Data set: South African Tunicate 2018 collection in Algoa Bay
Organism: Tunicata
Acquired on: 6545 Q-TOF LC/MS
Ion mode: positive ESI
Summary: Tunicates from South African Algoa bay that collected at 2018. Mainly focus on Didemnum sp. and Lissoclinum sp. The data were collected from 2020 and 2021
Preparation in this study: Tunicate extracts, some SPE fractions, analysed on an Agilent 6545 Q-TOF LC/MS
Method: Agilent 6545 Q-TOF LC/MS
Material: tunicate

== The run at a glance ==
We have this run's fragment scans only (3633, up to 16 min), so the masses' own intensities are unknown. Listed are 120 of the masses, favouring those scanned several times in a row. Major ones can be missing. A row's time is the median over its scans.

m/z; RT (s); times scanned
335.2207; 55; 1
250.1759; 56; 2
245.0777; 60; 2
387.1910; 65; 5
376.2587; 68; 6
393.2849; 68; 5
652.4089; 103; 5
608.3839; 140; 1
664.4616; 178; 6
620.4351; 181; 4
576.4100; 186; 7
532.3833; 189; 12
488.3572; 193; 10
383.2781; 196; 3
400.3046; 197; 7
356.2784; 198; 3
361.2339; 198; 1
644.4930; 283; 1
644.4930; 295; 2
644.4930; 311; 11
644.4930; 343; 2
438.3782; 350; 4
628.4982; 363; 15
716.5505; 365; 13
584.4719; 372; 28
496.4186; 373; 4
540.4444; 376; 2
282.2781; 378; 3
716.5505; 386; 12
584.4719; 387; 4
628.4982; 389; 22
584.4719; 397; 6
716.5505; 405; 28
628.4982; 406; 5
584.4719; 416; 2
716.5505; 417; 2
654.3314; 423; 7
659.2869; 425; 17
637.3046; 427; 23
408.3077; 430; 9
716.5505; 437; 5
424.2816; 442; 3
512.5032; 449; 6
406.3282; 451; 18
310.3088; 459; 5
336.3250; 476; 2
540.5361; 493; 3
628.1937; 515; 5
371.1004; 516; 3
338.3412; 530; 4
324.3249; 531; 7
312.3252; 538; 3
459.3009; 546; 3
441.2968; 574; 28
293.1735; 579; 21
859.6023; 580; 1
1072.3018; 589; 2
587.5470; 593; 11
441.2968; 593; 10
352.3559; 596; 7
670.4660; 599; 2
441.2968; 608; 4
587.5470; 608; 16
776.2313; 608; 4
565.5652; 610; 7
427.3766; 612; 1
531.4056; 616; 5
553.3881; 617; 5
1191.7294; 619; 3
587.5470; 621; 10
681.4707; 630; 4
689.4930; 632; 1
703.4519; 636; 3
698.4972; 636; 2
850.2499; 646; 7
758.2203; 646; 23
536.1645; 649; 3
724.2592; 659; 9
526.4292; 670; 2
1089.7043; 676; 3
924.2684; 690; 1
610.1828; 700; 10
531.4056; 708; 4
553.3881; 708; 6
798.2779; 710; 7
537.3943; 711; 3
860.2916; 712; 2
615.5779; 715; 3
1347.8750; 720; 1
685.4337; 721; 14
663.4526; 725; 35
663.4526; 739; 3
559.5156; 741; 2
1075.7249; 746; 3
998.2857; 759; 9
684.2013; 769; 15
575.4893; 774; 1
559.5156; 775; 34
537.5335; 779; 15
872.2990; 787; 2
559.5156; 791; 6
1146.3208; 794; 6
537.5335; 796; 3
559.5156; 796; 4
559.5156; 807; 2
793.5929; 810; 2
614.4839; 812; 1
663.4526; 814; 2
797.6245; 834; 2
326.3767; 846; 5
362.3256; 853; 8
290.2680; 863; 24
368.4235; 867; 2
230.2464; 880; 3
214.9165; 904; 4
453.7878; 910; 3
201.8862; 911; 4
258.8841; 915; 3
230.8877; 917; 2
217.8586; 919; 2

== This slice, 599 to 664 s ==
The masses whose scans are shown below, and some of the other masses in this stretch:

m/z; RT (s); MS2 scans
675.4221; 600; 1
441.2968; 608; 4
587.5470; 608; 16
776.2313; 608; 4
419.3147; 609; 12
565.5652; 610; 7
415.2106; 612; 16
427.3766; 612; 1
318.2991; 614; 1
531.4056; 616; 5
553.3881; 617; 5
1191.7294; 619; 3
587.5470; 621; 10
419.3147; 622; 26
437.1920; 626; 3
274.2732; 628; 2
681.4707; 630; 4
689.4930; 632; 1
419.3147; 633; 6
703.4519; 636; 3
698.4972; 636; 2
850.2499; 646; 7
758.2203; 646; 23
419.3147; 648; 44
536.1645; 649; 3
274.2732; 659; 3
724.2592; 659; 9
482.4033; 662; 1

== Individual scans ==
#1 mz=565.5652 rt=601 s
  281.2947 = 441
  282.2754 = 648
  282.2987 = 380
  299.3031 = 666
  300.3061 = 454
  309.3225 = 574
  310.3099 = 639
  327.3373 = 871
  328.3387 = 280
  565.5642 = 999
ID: Ion formula C36H73N2O2+; adduct and structure open. A better scan would help confirm this.

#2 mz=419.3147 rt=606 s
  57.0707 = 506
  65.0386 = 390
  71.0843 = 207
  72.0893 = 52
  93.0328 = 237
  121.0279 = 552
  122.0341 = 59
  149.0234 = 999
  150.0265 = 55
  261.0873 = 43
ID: [M+H]+ of Diisononyl phthalate (C26H42O4); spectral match. CC(C)CCCCCCOC(=O)c1ccccc1C(=O)OCCCCCCC(C)C Stereochemistry is not determined.
Peak formulas, by exact mass:
  149.0234 = C8H5O3+
  121.0279 = C7H5O2+
  93.0328 = C6H5O+
  65.0386 = C5H5+
  57.0707 = C4H9+

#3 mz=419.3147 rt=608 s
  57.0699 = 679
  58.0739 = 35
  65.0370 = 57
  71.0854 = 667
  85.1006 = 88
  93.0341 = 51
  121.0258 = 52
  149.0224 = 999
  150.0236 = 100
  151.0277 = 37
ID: [M+H]+, C26H42O4, O(CCCCCCC(C)C)C(=O)c1ccccc1C(=O)OCCCCCCC(C)C, Diisononyl phthalate [level 2] Regioisomers cannot be ruled out by MS2. (Benzenoids / Benzene and substituted derivatives).
Peak formulas, by exact mass:
  149.0224 = C8H5O3+
  93.0341 = C6H5O+
  85.1006 = C6H13+
  71.0854 = C5H11+
  57.0699 = C4H9+

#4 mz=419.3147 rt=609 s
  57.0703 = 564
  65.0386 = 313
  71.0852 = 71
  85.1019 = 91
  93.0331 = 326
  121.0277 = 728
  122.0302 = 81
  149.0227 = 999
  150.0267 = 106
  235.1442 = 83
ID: C26H42O4, seen as [M+H]+. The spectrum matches Diisononyl phthalate, CC(C)CCCCCCOC(=O)c1ccccc1C(=O)OCCCCCCC(C)C (MSI level 2). No standard was run, so an isomer is possible.
Peak formulas, by exact mass:
  149.0227 = C8H5O3+
  121.0277 = C7H5O2+
  93.0331 = C6H5O+
  71.0852 = C5H11+
  65.0386 = C5H5+
  57.0703 = C4H9+

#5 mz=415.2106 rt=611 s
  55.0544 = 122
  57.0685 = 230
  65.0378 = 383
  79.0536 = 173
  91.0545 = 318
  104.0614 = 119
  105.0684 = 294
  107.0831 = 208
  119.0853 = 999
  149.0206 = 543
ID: Ion formula probably C24H31O6+. Estimated probability 0.85.
Peak formulas, by exact mass:
  119.0853 = C9H11+
  104.0614 = C8H8+•
  91.0545 = C7H7+
  79.0536 = C6H7+
  65.0378 = C5H5+
  55.0544 = C4H7+
Possible structures for C24H32O7 [M+H-H2O]+ (probability):
  Schizandrin, COc1cc2c(c(OC)c1OC)-c1c(cc(OC)c(OC)c1OC)CC(C)(O)C(C)C2, p=0.24
  something else, p=0.76

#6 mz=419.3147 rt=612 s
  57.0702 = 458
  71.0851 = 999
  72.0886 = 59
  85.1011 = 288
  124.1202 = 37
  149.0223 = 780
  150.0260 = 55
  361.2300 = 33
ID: [M+H]+ of Diisononyl phthalate (C26H42O4); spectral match. CC(C)CCCCCCOC(=O)c1ccccc1C(=O)OCCCCCCC(C)C Isomers are not excluded. Class: Benzene and substituted derivatives.
Peak formulas, by exact mass:
  149.0223 = C8H5O3+
  85.1011 = C6H13+
  71.0851 = C5H11+
  57.0702 = C4H9+

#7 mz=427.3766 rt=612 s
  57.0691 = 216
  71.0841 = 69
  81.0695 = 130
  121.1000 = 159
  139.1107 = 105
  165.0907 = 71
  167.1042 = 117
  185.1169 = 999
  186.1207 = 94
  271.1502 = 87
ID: Ion formula C26H51O4+; adduct and structure open. A better scan would help confirm this. Estimated probability 0.95.
Peak formulas, by exact mass:
  185.1169 = C10H17O3+
  165.0907 = C10H13O2+
  139.1107 = C9H15O+
  81.0695 = C6H9+
  57.0691 = C4H9+
Possible structures for C26H50O4 [M+H]+ (probability):
  bis (2ethylhexyl) sebacate, CCCCC(CC)COC(=O)CCCCCCCCC(=O)OCC(CC)CCCC, p=0.11
  Dioctyl sebacate, CCCCCCCCOC(=O)CCCCCCCCC(=O)OCCCCCCCC, p=0.07
  bis(2-ethylhexyl) 2-ethyloctanedioate, CCCCC(CC)COC(=O)CCCCCC(CC)C(=O)OCC(CC)CCCC, p=0.03
  something else, p=0.79

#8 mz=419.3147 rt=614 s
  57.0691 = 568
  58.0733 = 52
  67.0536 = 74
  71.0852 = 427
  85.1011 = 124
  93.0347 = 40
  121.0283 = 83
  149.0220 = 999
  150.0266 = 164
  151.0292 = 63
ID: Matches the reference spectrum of Diisononyl phthalate. Formula C26H42O4, ion [M+H]+, structure CC(C)CCCCCCOC(=O)c1ccccc1C(=O)OCCCCCCC(C)C. Stereochemistry is not determined.
Peak formulas, by exact mass:
  121.0283 = C7H5O2+
  85.1011 = C6H13+
  71.0852 = C5H11+
  57.0691 = C4H9+

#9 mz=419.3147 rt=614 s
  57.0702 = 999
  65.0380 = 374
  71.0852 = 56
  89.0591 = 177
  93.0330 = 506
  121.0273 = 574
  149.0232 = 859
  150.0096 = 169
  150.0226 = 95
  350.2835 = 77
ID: Level 2: Diisononyl phthalate | C26H42O4 | [M+H]+ | CC(C)CCCCCCOC(=O)c1ccccc1C(=O)OCCCCCCC(C)C Isomers are not excluded.
Peak formulas, by exact mass:
  149.0232 = C8H5O3+
  93.0330 = C6H5O+
  71.0852 = C5H11+
  65.0380 = C5H5+
  57.0702 = C4H9+

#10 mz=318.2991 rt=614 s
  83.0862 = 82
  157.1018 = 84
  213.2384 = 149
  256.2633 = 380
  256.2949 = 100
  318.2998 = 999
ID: Ion formula C18H40NO3+; adduct and structure open. A better scan would help confirm this. Estimated probability 0.95.
Peak formulas, by exact mass:
  318.2998 = C18H40NO3+ precursor
  256.2633 = C16H34NO+ (C2H6O2 lost)
  83.0862 = C6H11+

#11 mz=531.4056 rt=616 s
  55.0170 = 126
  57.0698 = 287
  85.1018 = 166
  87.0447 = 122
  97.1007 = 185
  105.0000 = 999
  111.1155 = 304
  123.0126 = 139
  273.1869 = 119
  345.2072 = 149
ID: [M+H]+ of C30H58O5S; probably CCCCCCCCCCCCOC(=O)CCSCCC(=O)OCCCCCCC(O)CCCCC or a near isomer. Estimated probability 0.83. Class: Carboxylic acids and derivatives.
Peak formulas, by exact mass:
  273.1869 = C15H29O2S+
  105.0000 = C3H5O2S+
  97.1007 = C7H13+
  87.0447 = C4H7O2+
  85.1018 = C6H13+
  57.0698 = C4H9+
  55.0170 = C3H3O+

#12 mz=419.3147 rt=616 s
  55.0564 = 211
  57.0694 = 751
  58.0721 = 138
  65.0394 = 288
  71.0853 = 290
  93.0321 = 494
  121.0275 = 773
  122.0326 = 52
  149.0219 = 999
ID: Diisononyl phthalate, C26H42O4, [M+H]+, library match (level 2). SMILES CC(C)CCCCCCOC(=O)c1ccccc1C(=O)OCCCCCCC(C)C No standard was run, so an isomer is possible. (Benzenoids / Benzene and substituted derivatives).
Peak formulas, by exact mass:
  121.0275 = C7H5O2+
  71.0853 = C5H11+
  65.0394 = C5H5+
  57.0694 = C4H9+

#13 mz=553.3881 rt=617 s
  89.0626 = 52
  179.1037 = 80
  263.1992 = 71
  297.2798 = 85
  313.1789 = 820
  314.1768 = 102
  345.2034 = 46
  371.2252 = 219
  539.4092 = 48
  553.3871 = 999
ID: Comes out with scan 11, and together they fit one molecule, C30H58O5S, as [M+H]+ there and [M+Na]+ here. Going by this scan only: [M+Na]+ of C33H54O5; a weak lead is vitamin e succinate, Cc1c(C)c2c(c(C)c1OC(=O)CCC(=O)O)CCC(C)(CCCC(C)CCCC(C)CCCC(C)C)O2 or something close to it. Estimated probability 0.64. Class: Prenol lipids. A better scan would help confirm this.
Peak formulas, by exact mass:
  553.3871 = C33H54NaO5+ precursor
  345.2034 = C19H30NaO4+
  297.2798 = C19H37O2+
  179.1037 = C9H16NaO2+

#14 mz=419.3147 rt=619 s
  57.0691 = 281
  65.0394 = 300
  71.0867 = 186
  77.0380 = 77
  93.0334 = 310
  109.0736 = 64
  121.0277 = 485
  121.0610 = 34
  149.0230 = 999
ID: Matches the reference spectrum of Diisononyl phthalate. Formula C26H42O4, ion [M+H]+, structure c1cccc(C(=O)OCCCCCCC(C)C)c1C(=O)OCCCCCCC(C)C. Regioisomers cannot be ruled out by MS2. Class: Benzenoids / Benzene and substituted derivatives.
Peak formulas, by exact mass:
  149.0230 = C8H5O3+
  121.0277 = C7H5O2+
  93.0334 = C6H5O+
  65.0394 = C5H5+
  57.0691 = C4H9+

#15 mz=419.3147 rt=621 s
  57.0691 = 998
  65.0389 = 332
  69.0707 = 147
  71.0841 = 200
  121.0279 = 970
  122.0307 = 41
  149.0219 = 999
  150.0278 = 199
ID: [M+H]+, C26H42O4, C(CCCCOC(=O)c1ccccc1C(=O)OCCCCCCC(C)C)CC(C)C, Diisononyl phthalate [level 2] No standard was run, so an isomer is possible.
Peak formulas, by exact mass:
  121.0279 = C7H5O2+
  65.0389 = C5H5+
  57.0691 = C4H9+

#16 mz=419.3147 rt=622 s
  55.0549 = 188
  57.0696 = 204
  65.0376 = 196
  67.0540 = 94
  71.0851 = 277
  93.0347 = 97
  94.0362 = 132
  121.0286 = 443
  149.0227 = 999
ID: Putatively Diisononyl phthalate (C26H42O4, [M+H]+): CC(C)CCCCCCOC(=O)c1ccccc1C(=O)OCCCCCCC(C)C Regioisomers cannot be ruled out by MS2. Class: Benzenoids / Benzene and substituted derivatives.
Peak formulas, by exact mass:
  149.0227 = C8H5O3+
  121.0286 = C7H5O2+
  71.0851 = C5H11+
  65.0376 = C5H5+
  57.0696 = C4H9+

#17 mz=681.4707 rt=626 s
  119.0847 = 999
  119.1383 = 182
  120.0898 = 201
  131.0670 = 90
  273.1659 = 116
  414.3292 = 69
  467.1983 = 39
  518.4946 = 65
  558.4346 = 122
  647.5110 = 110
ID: Ion formula probably C42H65O7+. This ion alone may not settle the call. Estimated probability 0.67.
Peak formulas, by exact mass:
  119.0847 = C9H11+

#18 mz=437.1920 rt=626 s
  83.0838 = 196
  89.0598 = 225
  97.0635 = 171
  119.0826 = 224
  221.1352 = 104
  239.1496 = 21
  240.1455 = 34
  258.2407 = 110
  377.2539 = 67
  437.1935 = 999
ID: Ion formula probably C24H30NaO6+. A better scan would help confirm this.

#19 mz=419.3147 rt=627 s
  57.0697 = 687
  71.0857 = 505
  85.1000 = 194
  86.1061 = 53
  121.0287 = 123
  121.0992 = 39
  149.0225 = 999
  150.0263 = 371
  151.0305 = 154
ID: Level 2: Diisononyl phthalate | C26H42O4 | [M+H]+ | C(CCCCCOC(=O)c1ccccc1C(=O)OCCCCCCC(C)C)C(C)C Ambiguous: Maxacalcitol (C=C1C(=CC=C2CCCC3(C)C2CCC3C(C)OCCC(C)(C)O)CC(O)CC1O) fits too. Compound class: Benzenoids / Benzene and substituted derivatives.
Peak formulas, by exact mass:
  149.0225 = C8H5O3+
  121.0287 = C7H5O2+
  71.0857 = C5H11+
  57.0697 = C4H9+

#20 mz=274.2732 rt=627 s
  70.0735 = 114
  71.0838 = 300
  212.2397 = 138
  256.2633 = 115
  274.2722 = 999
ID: Ion formula probably C16H36NO2+.

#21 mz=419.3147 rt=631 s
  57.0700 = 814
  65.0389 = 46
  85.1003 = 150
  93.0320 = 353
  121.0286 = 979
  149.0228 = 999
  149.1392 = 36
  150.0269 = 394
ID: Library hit: Diisononyl phthalate; C26H42O4; [M+H]+; CC(C)CCCCCCOC(=O)c1ccccc1C(=O)OCCCCCCC(C)C. A positional isomer or stereoisomer could give the same spectrum.
Peak formulas, by exact mass:
  149.0228 = C8H5O3+
  121.0286 = C7H5O2+
  85.1003 = C6H13+
  65.0389 = C5H5+
  57.0700 = C4H9+

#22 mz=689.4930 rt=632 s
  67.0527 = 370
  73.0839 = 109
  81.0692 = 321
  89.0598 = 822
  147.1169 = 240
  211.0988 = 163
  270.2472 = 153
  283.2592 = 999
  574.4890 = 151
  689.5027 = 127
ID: Small ions: 147.1169 C11H15+, 89.0598 C4H9O2+, 81.0692 C6H9+.

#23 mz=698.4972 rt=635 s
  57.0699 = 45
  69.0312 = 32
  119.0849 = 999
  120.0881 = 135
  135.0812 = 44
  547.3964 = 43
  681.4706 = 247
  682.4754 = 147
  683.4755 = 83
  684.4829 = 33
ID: Ion C42H68NO7+, likely [M+NH4]+ of C42H64O7; structure open. Estimated probability 0.71.
Peak formulas, by exact mass:
  681.4706 = C42H65O7+ (NH3 lost)
  547.3964 = C33H55O6+ (C9H13NO lost)
  135.0812 = C9H11O+
  119.0849 = C9H11+
  57.0699 = C4H9+
Possible structures for C42H64O7 [M+NH4]+ (probability):
  CCCCCCCCCCCCCCCCCC(=O)OCC(O)C1OC(c2ccc(C)c(C)c2)OC2COC(c3ccc(C)c(C)c3)OC21, p=0.33
  something else, p=0.67

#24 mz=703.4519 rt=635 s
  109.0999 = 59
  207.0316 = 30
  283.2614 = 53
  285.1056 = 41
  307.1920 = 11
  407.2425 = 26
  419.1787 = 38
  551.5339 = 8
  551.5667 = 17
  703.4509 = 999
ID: Appears at about the same time as scan 23, and together they fit one molecule, C42H64O7, as [M+NH4]+ there and [M+Na]+ here. So this ion is probably C42H64NaO7+.

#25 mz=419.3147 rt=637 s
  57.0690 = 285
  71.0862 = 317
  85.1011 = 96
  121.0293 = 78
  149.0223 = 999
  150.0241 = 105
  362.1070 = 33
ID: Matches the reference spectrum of Diisononyl phthalate. Formula C26H42O4, ion [M+H]+, structure c1cccc(C(=O)OCCCCCCC(C)C)c1C(=O)OCCCCCCC(C)C. Stereochemistry is not determined. Class: Benzenoids / Benzene and substituted derivatives.
Peak formulas, by exact mass:
  149.0223 = C8H5O3+
  121.0293 = C7H5O2+
  85.1011 = C6H13+
  71.0862 = C5H11+
  57.0690 = C4H9+

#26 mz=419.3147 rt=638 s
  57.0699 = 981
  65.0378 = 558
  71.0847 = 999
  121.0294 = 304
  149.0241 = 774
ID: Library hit: Diisononyl phthalate; C26H42O4; [M+H]+; CC(C)CCCCCCOC(=O)c1ccccc1C(=O)OCCCCCCC(C)C. Isomers are not excluded.
Peak formulas, by exact mass:
  149.0241 = C8H5O3+
  71.0847 = C5H11+
  65.0378 = C5H5+
  57.0699 = C4H9+

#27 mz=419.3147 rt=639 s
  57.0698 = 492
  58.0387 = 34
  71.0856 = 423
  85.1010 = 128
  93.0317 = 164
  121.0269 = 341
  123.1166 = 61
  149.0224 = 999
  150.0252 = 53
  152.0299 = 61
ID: Level 2: Diisononyl phthalate | C26H42O4 | [M+H]+ | c1ccc(C(=O)OCCCCCCC(C)C)c(C(=O)OCCCCCCC(C)C)c1 No standard was run, so an isomer is possible.
Peak formulas, by exact mass:
  149.0224 = C8H5O3+
  85.1010 = C6H13+
  71.0856 = C5H11+
  57.0698 = C4H9+

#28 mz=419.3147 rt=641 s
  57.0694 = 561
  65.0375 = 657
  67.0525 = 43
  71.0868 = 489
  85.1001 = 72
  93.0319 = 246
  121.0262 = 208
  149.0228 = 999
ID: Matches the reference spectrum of Diisononyl phthalate. Formula C26H42O4, ion [M+H]+, structure C(CCCC(C)C)CCOC(=O)c1ccccc1C(=O)OCCCCCCC(C)C. No standard was run, so an isomer is possible.
Peak formulas, by exact mass:
  149.0228 = C8H5O3+
  57.0694 = C4H9+

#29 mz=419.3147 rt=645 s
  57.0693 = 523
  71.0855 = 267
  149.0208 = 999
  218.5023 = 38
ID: [M+H]+ of C26H42O4; a weak lead is Diisononyl phthalate, CC(C)CCCCCCOC(=O)c1ccccc1C(=O)OCCCCCCC(C)C or something close to it. Much of the strong signal is not assigned to this ion.

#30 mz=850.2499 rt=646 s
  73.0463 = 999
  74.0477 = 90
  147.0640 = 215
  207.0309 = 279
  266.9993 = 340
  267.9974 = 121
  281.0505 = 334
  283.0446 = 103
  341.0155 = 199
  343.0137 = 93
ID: Reads as siloxane background ion. Estimated probability 0.95.

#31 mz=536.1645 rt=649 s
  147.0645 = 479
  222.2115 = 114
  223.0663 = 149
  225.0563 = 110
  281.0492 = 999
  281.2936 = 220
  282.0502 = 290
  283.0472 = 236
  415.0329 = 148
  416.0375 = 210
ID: Reads as siloxane background ion. Estimated probability 0.95.

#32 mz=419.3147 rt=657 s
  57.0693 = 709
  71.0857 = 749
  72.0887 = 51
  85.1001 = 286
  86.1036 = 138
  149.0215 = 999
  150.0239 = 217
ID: Ion formula C26H43O4+; adduct and structure open. A better scan would help confirm this.

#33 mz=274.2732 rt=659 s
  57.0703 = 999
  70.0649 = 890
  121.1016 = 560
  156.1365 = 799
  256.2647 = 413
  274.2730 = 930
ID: Ion C16H36NO2+, likely [M+H]+ of C16H35NO2; structure open. Estimated probability 0.76.
Peak formulas, by exact mass:
  274.2730 = C16H36NO2+ precursor
  256.2647 = C16H34NO+ (H2O lost)
  121.1016 = C9H13+
  70.0649 = C4H8N+
  57.0703 = C4H9+
Possible structures (probability):
  Lauryldiethanolamine, CCCCCCCCCCCCN(CCO)CCO as [M+H]+, p=0.29
  Ethyl myristate, CCCCCCCCCCCCCC(=O)OCC as [M+NH4]+, p=0.08
  something else, p=0.63

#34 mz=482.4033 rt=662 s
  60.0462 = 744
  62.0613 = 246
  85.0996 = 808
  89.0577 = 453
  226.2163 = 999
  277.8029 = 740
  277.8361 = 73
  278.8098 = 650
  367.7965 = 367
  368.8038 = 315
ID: Ion formula probably C25H56NO7+. A better scan would help confirm this. Much of the strong signal is not assigned to this ion.

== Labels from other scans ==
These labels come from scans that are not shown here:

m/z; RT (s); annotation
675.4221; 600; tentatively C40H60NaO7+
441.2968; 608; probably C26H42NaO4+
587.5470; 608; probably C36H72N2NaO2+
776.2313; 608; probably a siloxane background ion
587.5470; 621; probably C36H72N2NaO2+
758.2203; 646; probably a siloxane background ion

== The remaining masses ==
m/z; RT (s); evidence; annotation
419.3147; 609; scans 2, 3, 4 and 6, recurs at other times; putatively Diisononyl phthalate or an isomer, C26H42O4 [M+H]+, usually a lab contaminant (perhaps background, or a peak's tail)
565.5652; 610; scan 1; probably C36H73N2O2+
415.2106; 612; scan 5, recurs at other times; tentatively C24H31O6+ (perhaps background, or a peak's tail)
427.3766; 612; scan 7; probably C26H51O4+
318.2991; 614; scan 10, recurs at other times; probably C18H40NO3+ (perhaps background, or a peak's tail)
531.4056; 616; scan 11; likely CCCCCCCCCCCCOC(=O)CCSCCC(=O)OCCCCCCC(O)CCCCC or an isomer, C30H58O5S [M+H]+, usually a lab contaminant
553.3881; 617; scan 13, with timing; tentatively vitamin e succinate or an isomer, C33H54O5 [M+Na]+, though it may just be [M+Na]+ of the molecule that gives 531.4056 (likely CCCCCCCCCCCCOC(=O)CCSCCC(=O)OCCCCCCC(O)CCCCC or an isomer), usually a lab contaminant
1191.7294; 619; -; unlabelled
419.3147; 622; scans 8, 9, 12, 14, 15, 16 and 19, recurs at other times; putatively Diisononyl phthalate or an isomer, C26H42O4 [M+H]+, usually a lab contaminant (perhaps background, or a peak's tail)
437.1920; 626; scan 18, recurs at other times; tentatively C24H30NaO6+ (perhaps background, or a peak's tail)
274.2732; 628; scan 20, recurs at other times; tentatively C16H36NO2+ (perhaps background, or a peak's tail)
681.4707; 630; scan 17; tentatively C42H65O7+
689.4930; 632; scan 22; unlabelled
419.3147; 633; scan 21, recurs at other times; putatively Diisononyl phthalate or an isomer, C26H42O4 [M+H]+, usually a lab contaminant (perhaps background, or a peak's tail)
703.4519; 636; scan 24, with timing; probably [M+Na]+ of the molecule that gives 698.4972 (C42H64O7)
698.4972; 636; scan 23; probably C42H64O7 [M+NH4]+
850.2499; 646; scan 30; probably a siloxane background ion
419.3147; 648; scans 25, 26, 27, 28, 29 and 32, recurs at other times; putatively Diisononyl phthalate or an isomer, C26H42O4 [M+H]+, usually a lab contaminant (perhaps background, or a peak's tail)
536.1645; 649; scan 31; probably a siloxane background ion
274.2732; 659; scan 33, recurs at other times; probably C16H35NO2 [M+H]+ (perhaps background, or a peak's tail)
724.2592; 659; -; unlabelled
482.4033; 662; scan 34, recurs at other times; tentatively C25H56NO7+ (the spectrum may be mixed) (perhaps background, or a peak's tail)

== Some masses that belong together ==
- At 636 s, 2 masses probably come from one molecule, C42H64O7: 698.4972 [M+NH4]+ and 703.4519 [M+Na]+.